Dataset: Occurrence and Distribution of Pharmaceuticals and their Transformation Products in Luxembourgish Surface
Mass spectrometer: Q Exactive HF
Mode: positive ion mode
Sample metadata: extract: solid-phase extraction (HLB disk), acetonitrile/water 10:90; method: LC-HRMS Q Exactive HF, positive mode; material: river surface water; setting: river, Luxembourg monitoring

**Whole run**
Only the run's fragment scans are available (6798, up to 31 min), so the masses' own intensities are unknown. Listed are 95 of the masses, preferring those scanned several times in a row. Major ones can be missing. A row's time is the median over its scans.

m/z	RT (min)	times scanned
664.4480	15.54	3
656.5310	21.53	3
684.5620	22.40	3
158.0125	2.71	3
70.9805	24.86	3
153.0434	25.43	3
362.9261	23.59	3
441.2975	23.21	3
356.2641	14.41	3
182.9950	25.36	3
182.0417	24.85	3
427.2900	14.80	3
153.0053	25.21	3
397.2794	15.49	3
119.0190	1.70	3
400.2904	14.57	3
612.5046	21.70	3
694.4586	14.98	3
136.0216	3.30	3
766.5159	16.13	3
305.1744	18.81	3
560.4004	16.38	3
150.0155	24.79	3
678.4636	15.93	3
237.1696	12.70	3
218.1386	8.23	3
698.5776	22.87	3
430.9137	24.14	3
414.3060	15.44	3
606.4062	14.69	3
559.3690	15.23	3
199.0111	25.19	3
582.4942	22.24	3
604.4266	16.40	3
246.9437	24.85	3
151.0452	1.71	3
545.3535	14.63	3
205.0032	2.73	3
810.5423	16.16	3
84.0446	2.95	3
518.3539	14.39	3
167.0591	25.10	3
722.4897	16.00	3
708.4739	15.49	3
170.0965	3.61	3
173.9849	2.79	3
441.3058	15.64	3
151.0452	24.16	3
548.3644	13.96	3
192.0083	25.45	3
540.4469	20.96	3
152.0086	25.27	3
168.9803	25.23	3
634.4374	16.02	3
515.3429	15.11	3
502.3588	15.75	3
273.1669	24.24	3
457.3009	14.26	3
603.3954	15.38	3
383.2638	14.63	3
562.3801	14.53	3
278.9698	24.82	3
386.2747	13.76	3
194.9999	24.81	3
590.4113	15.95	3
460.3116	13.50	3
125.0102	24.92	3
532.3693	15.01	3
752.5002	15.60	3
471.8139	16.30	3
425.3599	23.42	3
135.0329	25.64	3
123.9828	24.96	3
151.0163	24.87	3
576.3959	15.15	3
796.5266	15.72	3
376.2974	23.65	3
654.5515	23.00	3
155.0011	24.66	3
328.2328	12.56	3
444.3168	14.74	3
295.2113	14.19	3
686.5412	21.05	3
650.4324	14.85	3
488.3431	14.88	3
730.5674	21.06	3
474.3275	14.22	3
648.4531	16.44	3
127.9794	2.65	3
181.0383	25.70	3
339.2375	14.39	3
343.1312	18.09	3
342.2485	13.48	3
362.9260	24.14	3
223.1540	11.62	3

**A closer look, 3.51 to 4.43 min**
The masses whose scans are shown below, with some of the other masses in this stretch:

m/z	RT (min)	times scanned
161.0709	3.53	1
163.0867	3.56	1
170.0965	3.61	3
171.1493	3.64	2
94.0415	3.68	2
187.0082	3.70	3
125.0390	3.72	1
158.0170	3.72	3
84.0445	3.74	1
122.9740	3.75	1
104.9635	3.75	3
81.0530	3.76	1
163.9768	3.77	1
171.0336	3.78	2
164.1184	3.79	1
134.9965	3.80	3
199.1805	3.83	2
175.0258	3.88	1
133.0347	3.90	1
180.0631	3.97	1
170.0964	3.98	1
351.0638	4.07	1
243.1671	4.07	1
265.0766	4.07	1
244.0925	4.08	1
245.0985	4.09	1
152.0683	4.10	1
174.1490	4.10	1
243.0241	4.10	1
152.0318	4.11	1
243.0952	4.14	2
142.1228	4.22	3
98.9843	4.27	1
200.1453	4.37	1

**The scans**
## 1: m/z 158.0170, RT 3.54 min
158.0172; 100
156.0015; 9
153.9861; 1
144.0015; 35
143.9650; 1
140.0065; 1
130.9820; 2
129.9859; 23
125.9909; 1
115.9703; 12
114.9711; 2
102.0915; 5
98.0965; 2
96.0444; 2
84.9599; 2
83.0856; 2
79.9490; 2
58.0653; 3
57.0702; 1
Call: Reads as metal adduct ion. Estimated probability 0.65.

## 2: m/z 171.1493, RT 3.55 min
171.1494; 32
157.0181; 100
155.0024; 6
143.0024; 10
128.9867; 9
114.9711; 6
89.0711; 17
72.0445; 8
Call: Tentative composition C9H19N2O+. Some main peaks are unassigned, so the spectrum may be mixed.

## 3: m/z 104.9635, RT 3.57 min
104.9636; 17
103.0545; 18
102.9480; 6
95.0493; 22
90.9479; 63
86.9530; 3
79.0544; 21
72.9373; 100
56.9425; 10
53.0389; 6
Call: Likely iron adduct ion: FeCH5O2+. Estimated probability 0.97.

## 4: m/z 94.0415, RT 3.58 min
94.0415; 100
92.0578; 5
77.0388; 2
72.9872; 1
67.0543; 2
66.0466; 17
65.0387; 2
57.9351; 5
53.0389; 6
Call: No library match. Formula: undetermined. Neutral losses: CO to 66.0466. Low-mass fragments fit 77.0388 C6H5+, 65.0387 C5H5+, 53.0389 C4H5+.

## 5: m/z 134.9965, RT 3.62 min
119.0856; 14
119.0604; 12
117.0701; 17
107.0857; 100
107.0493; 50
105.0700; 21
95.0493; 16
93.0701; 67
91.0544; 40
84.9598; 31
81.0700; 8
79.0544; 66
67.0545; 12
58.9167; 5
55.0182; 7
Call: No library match. Formula: undetermined. Low-mass fragments fit 55.0182 C3H3O+.

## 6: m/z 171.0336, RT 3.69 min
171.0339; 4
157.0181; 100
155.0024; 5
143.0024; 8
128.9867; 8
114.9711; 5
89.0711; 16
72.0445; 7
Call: Likely calcium adduct ion: CaC7H10NNa+. Estimated probability 0.72.

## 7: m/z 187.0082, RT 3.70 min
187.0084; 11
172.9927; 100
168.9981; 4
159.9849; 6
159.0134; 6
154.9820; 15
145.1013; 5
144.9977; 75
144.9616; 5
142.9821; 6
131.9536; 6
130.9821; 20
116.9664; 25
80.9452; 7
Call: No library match. Formula: undetermined. Neutral losses: CH4O to 154.9820, C2H2O to 144.9977.

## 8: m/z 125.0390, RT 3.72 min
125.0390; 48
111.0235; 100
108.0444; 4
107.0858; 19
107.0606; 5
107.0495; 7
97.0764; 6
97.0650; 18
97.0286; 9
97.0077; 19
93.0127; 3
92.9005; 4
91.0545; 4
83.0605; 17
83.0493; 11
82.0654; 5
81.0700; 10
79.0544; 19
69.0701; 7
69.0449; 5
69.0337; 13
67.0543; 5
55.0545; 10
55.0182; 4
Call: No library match. Formula: undetermined. Neutral losses: C2H4 to 97.0077.

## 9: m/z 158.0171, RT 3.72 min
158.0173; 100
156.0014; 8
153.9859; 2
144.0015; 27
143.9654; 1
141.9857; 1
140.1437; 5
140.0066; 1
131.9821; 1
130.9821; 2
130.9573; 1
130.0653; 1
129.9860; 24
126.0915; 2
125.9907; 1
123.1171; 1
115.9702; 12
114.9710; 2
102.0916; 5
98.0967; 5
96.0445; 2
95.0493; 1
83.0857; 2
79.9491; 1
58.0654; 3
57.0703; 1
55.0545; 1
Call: Reads as metal adduct ion. Estimated probability 0.65.

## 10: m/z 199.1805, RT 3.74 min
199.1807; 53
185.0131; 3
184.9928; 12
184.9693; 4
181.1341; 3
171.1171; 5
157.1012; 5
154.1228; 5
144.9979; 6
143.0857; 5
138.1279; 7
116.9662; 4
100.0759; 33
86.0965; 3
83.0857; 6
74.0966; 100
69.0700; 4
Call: [M+H]+ of C11H22N2O; a weak lead is 3-cyclohexyl-1,1-diethylurea, CCN(CC)C(=O)NC1CCCCC1 or something close to it. Estimated probability 0.50.
Ranked candidates for C11H22N2O [M+H]+:
- 0.28 3-cyclohexyl-1,1-diethylurea, CCN(CC)C(=O)NC1CCCCC1
- 0.72 other
Peak formulas, by exact mass:
- m/z 69.0700 C5H9+
- m/z 74.0966 C4H12N+
- m/z 83.0857 C6H11+
- m/z 100.0759 C5H10NO+ (loss of C6H13N)
- m/z 138.1279 C9H16N+ (loss of C2H7NO)
- m/z 154.1228 C9H16NO+ (loss of C2H7N)
- m/z 199.1807 C11H23N2O+ precursor

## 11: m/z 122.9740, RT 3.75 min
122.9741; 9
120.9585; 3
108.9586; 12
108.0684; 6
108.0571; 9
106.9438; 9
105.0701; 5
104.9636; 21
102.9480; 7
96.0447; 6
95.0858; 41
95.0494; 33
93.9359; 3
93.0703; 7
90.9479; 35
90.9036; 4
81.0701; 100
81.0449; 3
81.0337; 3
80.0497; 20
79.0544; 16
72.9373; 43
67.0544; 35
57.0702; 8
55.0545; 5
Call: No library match. Formula: undetermined. Neutral losses: H2O to 104.9636, CH4O to 90.9479.

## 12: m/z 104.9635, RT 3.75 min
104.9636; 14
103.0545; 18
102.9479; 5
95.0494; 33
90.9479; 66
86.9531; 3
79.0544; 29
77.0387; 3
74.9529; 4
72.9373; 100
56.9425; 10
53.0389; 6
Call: Likely iron adduct ion: FeCH5O2+. Estimated probability 0.97.

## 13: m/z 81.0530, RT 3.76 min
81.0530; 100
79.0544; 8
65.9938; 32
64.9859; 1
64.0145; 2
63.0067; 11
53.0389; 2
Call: Tentative composition C5H6N+. The selected precursor is its M+1 isotope peak.

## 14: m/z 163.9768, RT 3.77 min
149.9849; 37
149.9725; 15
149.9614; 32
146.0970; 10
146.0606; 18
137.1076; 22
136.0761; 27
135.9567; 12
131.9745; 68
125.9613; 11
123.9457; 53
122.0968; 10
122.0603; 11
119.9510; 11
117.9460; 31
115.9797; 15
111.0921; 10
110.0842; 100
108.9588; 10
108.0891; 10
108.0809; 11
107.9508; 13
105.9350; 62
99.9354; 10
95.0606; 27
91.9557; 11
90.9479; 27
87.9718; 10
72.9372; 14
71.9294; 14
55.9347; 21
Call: Reads as inorganic or metal-containing ion. Estimated probability 0.80.

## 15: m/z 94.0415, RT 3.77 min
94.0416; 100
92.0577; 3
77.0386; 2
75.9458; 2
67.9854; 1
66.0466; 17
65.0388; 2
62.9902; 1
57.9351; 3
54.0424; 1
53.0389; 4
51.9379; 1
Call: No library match. Formula: undetermined. Neutral losses: CO to 66.0466. Low-mass fragments fit 77.0386 C6H5+, 65.0388 C5H5+, 53.0389 C4H5+.

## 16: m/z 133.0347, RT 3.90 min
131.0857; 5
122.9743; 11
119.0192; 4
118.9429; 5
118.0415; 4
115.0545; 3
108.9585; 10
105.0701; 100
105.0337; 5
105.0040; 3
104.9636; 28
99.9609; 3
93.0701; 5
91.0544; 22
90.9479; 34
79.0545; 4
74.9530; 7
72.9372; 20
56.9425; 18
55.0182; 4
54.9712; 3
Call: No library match. Formula: undetermined.

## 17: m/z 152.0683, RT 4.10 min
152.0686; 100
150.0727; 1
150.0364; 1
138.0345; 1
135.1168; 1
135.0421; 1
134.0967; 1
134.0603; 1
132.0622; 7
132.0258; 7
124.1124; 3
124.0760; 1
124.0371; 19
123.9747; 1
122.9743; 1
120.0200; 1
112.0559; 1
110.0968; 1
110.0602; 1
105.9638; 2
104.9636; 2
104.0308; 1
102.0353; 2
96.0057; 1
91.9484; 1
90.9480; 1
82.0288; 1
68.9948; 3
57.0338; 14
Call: Ion formula C6H11NNaO2+; adduct and structure open. This ion alone may not settle the call. Estimated probability 0.91.
Peak formulas, by exact mass:
- m/z 57.0338 C3H5O+ (loss of C3H6NNaO)
- m/z 68.9948 CH2NaO2+ (loss of C5H9N)
- m/z 82.0288 C4H4NO+
- m/z 110.0602 C6H8NO+
- m/z 124.0371 C4H7NNaO2+ (loss of C2H4)
- m/z 152.0686 C6H11NNaO2+ precursor

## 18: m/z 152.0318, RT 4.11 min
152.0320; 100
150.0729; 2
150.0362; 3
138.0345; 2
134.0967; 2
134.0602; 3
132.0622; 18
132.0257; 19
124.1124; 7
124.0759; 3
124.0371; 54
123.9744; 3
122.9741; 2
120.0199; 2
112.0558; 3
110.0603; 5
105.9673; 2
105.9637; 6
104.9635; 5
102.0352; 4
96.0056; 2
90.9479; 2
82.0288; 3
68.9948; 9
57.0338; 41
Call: Ion formula C5H7NNaO3+; adduct and structure open. This ion alone may not settle the call. Estimated probability 0.92.
Peak formulas, by exact mass:
- m/z 57.0338 C3H5O+ (loss of C2H2NNaO2)
- m/z 68.9948 CH2NaO2+ (loss of C4H5NO)
- m/z 82.0288 C4H4NO+ (loss of CH3NaO2)
- m/z 124.0371 C4H7NNaO2+ (loss of CO)
- m/z 152.0320 C5H7NNaO3+ precursor

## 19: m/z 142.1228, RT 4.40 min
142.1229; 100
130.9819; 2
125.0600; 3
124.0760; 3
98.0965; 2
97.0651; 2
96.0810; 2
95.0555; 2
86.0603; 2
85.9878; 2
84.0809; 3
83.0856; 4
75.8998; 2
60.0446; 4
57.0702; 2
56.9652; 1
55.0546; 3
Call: Ion C8H16NO+, likely [M+H]+ of C8H15NO; structure open. Estimated probability 0.72.
Ranked candidates for C8H15NO [M+H]+:
- 0.35 N-Cyclohexylacetamide, CC(=O)NC1CCCCC1
- 0.65 other
Peak formulas, by exact mass:
- m/z 55.0546 C4H7+ (loss of C4H9NO)
- m/z 57.0702 C4H9+ (loss of C4H7NO)
- m/z 60.0446 C2H6NO+ (loss of C6H10)
- m/z 83.0856 C6H11+ (loss of C2H5NO)
- m/z 84.0809 C5H10N+ (loss of C3H6O)
- m/z 86.0603 C4H8NO+ (loss of C4H8)
- m/z 96.0810 C6H10N+ (loss of C2H6O)
- m/z 97.0651 C6H9O+ (loss of C2H7N)
- m/z 98.0965 C6H12N+ (loss of C2H4O)
- m/z 142.1229 C8H16NO+ precursor

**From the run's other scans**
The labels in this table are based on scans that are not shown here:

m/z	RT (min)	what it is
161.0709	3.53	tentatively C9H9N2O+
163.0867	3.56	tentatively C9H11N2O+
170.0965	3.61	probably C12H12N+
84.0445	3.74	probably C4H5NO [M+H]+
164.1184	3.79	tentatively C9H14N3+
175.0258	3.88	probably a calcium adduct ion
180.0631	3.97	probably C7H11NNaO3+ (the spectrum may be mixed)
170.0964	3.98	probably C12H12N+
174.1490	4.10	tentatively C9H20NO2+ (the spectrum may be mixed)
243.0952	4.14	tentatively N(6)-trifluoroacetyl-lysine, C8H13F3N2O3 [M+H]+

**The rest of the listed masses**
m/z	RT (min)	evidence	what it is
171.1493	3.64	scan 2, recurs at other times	tentatively C9H19N2O+ (the spectrum may be mixed) (perhaps background, or a peak's tail)
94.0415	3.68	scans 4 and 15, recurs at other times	unknown (perhaps background, or a peak's tail)
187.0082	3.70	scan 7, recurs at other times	unknown (perhaps background, or a peak's tail)
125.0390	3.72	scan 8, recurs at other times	unknown (perhaps background, or a peak's tail)
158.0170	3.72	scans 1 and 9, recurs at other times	probably a metal adduct ion (perhaps background, or a peak's tail)
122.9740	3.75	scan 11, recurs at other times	unknown (perhaps background, or a peak's tail)
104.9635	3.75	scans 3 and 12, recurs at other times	probably an iron adduct ion (perhaps background, or a peak's tail)
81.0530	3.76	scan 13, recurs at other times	perhaps an isotope peak of C5H6N+ (perhaps background, or a peak's tail)
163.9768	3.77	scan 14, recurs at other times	probably an inorganic or metal-containing ion (perhaps background, or a peak's tail)
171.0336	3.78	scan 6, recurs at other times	probably a calcium adduct ion (perhaps background, or a peak's tail)
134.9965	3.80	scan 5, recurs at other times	unknown (perhaps background, or a peak's tail)
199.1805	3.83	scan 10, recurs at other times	tentatively 3-cyclohexyl-1,1-diethylurea or an isomer, C11H22N2O [M+H]+ (perhaps background, or a peak's tail)
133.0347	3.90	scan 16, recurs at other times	unknown (perhaps background, or a peak's tail)
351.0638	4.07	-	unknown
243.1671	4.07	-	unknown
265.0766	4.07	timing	probably [M+Na]+ of the molecule that gives 243.0952 (tentatively N(6)-trifluoroacetyl-lysine)
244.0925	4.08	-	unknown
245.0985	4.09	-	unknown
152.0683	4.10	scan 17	probably C6H11NNaO2+
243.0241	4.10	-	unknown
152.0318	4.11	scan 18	probably C5H7NNaO3+
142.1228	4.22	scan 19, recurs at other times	probably C8H15NO [M+H]+ (perhaps background, or a peak's tail)
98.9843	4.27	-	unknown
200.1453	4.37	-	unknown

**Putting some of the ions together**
- At 4.14 min, 2 masses probably come from one molecule, tentatively N(6)-trifluoroacetyl-lysine (C8H13F3N2O3): 243.0952 [M+H]+ and 265.0766 [M+Na]+.